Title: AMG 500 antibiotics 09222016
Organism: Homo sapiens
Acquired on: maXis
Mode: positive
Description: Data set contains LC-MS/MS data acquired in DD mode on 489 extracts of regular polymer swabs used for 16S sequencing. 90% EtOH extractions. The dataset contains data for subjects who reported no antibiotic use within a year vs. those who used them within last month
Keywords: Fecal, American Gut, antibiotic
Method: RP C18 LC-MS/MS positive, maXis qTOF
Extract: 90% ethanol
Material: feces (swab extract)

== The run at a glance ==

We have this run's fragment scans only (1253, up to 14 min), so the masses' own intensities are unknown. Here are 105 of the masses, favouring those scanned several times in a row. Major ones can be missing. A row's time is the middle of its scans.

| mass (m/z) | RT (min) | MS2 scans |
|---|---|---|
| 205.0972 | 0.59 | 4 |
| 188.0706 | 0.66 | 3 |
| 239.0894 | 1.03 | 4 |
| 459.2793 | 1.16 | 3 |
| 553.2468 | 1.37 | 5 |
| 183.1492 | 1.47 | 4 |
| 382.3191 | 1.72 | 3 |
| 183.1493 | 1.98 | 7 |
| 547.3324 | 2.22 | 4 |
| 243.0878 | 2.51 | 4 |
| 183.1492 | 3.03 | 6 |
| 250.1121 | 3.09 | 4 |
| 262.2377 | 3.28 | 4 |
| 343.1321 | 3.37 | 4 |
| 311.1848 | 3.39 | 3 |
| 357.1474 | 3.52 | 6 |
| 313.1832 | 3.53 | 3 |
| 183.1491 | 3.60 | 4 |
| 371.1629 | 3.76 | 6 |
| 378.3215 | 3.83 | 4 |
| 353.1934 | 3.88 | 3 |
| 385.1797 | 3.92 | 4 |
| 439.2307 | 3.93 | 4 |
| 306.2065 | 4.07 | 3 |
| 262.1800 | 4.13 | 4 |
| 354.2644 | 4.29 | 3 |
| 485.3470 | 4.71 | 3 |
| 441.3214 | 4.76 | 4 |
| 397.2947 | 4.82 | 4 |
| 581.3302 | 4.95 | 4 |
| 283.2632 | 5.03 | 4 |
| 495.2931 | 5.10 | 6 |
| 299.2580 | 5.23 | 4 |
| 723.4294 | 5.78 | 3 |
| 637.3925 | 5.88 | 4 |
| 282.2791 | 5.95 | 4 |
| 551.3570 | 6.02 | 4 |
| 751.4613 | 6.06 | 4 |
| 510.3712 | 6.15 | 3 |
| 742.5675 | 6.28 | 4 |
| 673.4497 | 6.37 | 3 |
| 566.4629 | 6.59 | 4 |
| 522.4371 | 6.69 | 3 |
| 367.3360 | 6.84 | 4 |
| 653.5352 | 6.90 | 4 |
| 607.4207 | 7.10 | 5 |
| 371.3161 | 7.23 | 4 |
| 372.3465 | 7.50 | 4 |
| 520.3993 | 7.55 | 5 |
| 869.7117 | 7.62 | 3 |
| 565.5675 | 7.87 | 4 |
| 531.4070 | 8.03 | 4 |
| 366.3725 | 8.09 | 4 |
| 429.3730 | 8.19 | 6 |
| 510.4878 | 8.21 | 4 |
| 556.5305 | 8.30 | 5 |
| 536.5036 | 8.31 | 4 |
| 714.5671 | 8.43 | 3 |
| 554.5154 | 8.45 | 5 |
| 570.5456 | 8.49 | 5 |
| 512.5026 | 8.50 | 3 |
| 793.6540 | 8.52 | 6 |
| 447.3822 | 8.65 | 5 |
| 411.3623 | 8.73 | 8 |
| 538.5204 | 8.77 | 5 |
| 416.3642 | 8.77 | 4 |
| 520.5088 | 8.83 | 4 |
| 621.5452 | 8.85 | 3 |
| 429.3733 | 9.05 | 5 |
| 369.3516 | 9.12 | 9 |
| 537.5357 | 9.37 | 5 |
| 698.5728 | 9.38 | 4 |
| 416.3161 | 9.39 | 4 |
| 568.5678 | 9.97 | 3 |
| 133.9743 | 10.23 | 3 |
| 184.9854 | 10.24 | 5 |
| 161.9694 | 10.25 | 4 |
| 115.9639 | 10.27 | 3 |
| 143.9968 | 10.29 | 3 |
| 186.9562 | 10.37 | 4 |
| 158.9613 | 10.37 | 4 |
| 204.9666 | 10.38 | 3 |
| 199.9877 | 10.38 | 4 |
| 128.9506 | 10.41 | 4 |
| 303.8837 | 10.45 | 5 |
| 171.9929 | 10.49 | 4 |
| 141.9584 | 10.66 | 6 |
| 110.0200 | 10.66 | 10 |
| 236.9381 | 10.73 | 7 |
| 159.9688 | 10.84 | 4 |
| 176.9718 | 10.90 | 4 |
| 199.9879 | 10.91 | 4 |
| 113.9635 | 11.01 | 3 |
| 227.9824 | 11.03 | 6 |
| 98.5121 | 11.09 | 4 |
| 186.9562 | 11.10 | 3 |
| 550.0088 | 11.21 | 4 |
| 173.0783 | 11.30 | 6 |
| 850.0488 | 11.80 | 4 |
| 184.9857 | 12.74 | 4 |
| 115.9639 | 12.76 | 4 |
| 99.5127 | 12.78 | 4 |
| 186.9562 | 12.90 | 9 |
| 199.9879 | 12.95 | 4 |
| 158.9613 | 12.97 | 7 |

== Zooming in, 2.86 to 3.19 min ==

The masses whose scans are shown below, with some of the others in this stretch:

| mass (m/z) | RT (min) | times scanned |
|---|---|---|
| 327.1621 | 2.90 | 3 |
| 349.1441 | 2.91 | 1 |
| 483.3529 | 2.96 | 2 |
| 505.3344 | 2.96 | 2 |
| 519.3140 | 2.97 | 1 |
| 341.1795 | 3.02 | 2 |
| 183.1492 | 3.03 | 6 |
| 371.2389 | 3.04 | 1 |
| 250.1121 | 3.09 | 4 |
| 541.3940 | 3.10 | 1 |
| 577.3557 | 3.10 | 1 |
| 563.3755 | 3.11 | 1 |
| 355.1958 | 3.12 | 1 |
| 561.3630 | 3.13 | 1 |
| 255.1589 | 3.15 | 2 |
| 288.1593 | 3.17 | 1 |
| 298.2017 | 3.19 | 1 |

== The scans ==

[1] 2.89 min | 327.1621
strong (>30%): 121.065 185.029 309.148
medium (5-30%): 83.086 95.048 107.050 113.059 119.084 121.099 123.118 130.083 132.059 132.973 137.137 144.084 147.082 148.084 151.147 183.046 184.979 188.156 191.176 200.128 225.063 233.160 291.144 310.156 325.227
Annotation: Small ions: 121.065 C8H9O+, 107.050 C7H7O+, 83.086 C6H11+. Formula: undetermined. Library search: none.

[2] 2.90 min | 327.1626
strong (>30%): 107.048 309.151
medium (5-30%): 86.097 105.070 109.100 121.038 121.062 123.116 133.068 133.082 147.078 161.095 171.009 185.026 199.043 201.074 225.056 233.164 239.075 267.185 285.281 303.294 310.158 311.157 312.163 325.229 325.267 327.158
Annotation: Losses from the precursor: H2O to 309.151. Small ions: 123.116 C9H15+, 105.070 C8H9+, 86.097 C5H12N+. Often a marker: 86.097 (leucine or isoleucine immonium); isomers are possible. Formula: undetermined. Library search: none.

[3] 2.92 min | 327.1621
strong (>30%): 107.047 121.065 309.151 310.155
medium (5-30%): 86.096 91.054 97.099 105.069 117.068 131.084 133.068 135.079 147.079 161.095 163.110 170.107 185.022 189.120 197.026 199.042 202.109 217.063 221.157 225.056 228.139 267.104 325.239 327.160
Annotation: Losses from the precursor: H2O to 309.151. Small ions: 131.084 C10H11+, 121.065 C8H9O+, 105.069 C8H9+, 91.054 C7H7+, 86.096 C5H12N+. Formula: undetermined. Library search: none.

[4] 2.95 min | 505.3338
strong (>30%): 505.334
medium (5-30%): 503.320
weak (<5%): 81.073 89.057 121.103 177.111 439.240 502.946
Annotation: The ion is C24H50NaO9+. Another ion of the same compound would help confirm this.

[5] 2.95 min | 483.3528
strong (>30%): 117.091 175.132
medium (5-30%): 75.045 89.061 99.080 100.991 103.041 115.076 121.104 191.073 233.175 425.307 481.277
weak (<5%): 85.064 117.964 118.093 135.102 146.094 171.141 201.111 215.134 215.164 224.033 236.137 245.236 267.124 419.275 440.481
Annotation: [M+H]+ of C24H50O9, probably PPG (8), CC(O)COC(C)COC(C)COC(C)COC(C)COC(C)COC(C)COC(C)CO.
Ranked candidates for C24H50O9 [M+H]+:
- PPG (8), CC(O)COC(C)COC(C)COC(C)COC(C)COC(C)COC(C)COC(C)CO, p=0.83
- CC(O)COC(C)COC(C)COC(C)COCC(C)OCC(C)OCC(C)OCC(C)O, p=0.04
- other, p=0.13
Peak assignments:
- 75.045 C3H7O2+
- 85.064 C5H9O+
- 99.080 C6H11O+
- 115.076 C6H11O2+
- 117.091 C6H13O2+
- 135.102 C6H15O3+
- 175.132 C9H19O3+
- 201.111 C10H17O4+
- 215.164 C12H23O3+

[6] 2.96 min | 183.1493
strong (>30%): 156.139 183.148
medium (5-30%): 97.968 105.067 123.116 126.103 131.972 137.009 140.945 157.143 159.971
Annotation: The ion is C10H19N2O+. A better scan would help confirm this.

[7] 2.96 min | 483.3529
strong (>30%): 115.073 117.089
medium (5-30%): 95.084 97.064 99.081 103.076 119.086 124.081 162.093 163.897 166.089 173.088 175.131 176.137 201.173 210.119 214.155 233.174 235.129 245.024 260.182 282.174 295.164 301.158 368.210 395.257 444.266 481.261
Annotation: The ion is C24H51O9+. Some main peaks are unassigned, so the spectrum may be mixed.

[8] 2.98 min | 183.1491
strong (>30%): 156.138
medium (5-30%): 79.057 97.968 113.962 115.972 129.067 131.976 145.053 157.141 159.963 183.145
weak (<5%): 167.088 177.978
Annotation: Likely formula C10H18N2O ([M+H]+, ion C10H19N2O+). A better scan would help confirm this.
Peak assignments:
- 156.138 C9H18NO+ loss of HCN

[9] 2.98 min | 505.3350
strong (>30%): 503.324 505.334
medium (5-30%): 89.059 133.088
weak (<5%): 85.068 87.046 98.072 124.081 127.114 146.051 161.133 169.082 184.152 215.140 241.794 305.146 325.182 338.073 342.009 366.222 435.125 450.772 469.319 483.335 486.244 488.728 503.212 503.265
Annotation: Elutes with scan 5, and together they fit one molecule, C24H50O9, as [M+H]+ there and [M+Na]+ here. That would make the ion C24H50NaO9+.

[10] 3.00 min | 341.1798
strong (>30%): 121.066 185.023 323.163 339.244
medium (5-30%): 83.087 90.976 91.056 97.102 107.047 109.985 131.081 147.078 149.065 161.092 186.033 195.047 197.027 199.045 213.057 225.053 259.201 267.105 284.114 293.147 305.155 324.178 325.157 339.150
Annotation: Small ions: 131.081 C5H11N2O2+. Formula: undetermined. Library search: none.

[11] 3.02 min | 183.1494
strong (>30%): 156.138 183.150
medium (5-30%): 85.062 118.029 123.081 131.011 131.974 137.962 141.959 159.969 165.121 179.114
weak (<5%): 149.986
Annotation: Likely formula C10H18N2O ([M+H]+, ion C10H19N2O+). A better scan would help confirm this.
Peak assignments:
- 123.081 C8H11O+ loss of C2H8N2
- 156.138 C9H18NO+ loss of HCN
- 183.150 precursor

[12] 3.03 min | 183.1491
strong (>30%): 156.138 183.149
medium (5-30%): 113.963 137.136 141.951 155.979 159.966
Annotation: Likely formula C10H18N2O ([M+H]+, ion C10H19N2O+). A better scan would help confirm this.
Peak assignments:
- 156.138 C9H18NO+ loss of HCN
- 183.149 precursor

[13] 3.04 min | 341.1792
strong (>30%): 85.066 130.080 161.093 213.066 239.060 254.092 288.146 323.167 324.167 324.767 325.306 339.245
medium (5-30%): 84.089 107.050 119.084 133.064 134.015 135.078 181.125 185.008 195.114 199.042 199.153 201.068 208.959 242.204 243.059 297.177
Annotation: Losses from the precursor: H2O to 323.167. Formula: undetermined. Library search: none.

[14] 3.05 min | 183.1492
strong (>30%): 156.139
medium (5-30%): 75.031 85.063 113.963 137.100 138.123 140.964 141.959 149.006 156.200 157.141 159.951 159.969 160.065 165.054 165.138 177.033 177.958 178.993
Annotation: The ion is C10H19N2O+. A better scan would help confirm this.

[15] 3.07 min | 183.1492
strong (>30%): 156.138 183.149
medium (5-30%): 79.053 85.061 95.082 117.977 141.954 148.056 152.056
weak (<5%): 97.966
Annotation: Likely formula C10H18N2O ([M+H]+, ion C10H19N2O+). A better scan would help confirm this.
Peak assignments:
- 156.138 C9H18NO+ loss of HCN
- 183.149 precursor

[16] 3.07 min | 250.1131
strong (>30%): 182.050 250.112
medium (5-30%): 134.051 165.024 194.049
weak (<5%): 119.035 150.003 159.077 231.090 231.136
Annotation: Likely formula C11H15N5S ([M+H]+, ion C11H16N5S+). A better scan would help confirm this.
Ranked candidates for C11H15N5S [M+H]+:
- N-(3-methylbut-2-enyl)-2-methylsulfanyl-7H-purin-6-amine, CSc1nc(NCC=C(C)C)c2[nH]cnc2n1, p=0.31
- other, p=0.69
Peak assignments:
- 182.050 C6H8N5S+ loss of C5H8
- 194.049 C7H8N5S+ loss of C4H8
- 250.112 precursor

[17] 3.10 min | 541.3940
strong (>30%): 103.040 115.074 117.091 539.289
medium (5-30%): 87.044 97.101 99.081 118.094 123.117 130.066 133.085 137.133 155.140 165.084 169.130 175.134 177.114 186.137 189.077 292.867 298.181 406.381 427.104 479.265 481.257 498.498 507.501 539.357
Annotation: Best ion formula, uncertain: C27H57O10+.

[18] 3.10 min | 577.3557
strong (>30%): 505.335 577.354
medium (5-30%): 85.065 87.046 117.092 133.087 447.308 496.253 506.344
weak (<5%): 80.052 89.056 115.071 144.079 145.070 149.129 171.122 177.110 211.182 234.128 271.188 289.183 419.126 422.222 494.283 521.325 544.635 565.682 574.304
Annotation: Small ions: 85.065 C5H9O+. Formula: undetermined. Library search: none.

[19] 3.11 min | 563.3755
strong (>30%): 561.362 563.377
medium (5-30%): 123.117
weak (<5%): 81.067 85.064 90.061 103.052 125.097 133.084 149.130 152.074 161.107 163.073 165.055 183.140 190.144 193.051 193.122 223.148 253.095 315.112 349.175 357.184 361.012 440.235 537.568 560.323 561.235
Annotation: Best ion formula, uncertain: C27H56NaO10+. Another ion of the same compound would help confirm this.

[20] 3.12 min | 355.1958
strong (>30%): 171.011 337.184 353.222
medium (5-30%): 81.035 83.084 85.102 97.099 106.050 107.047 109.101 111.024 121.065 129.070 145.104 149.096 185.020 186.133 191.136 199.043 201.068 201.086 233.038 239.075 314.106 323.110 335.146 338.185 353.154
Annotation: Losses from the precursor: H2O to 337.184. Small ions: 149.096 C10H13O+, 129.070 C10H9+, 121.065 C8H9O+, 109.101 C8H13+, 106.050 C3H8NO3+. Formula: undetermined. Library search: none.

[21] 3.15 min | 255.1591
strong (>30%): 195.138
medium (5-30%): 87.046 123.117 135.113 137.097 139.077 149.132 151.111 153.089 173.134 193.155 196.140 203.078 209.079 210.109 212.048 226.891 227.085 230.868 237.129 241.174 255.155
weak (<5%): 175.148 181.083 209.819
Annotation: Best ion formula, uncertain: C14H23O4+.
Ranked candidates for C14H22O4 [M+H]+:
- (6-heptyl-5-oxo-2H-pyran-2-yl) acetate, CCCCCCCC1OC(OC(C)=O)C=CC1=O, p=0.11
- CC1CC2(CC(=O)O)CCCC(CC(=O)O)(C1)C2, p=0.04
- CCCC1CC(=O)C(C(C)C)C(=O)C1C(=O)OC, p=0.03
- other, p=0.82
Peak assignments:
- 123.117 C9H15+
- 149.132 C11H17+
- 151.111 C10H15O+
- 175.148 C13H19+ loss of CH4O4
- 195.138 C12H19O2+ loss of C2H4O2

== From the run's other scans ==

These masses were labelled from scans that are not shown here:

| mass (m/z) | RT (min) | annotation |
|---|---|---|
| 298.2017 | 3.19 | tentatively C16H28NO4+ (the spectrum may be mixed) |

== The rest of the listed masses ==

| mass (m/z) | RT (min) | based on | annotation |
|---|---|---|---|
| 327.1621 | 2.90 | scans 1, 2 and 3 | unknown |
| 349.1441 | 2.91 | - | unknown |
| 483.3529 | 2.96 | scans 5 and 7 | likely PPG (8), C24H50O9 [M+H]+, usually a lab contaminant |
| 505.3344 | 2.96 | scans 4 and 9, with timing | probably [M+Na]+ of the molecule that gives 483.3529 (likely PPG (8)), usually a lab contaminant |
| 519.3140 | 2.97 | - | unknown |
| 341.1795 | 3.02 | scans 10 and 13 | unknown |
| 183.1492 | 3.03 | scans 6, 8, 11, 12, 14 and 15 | probably C10H18N2O [M+H]+ |
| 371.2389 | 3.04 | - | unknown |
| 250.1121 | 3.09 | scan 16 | probably C11H15N5S [M+H]+ |
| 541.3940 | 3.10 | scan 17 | tentatively C27H57O10+ |
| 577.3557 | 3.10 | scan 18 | unknown |
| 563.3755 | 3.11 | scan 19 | tentatively C27H56NaO10+ |
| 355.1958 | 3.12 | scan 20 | unknown |
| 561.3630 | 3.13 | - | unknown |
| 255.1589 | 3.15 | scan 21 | tentatively C14H23O4+ |
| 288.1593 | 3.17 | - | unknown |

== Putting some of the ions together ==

- At 2.96 min, 2 masses probably come from one molecule, likely PPG (8) (C24H50O9), usually a lab contaminant: 483.3529 [M+H]+ and 505.3344 [M+Na]+.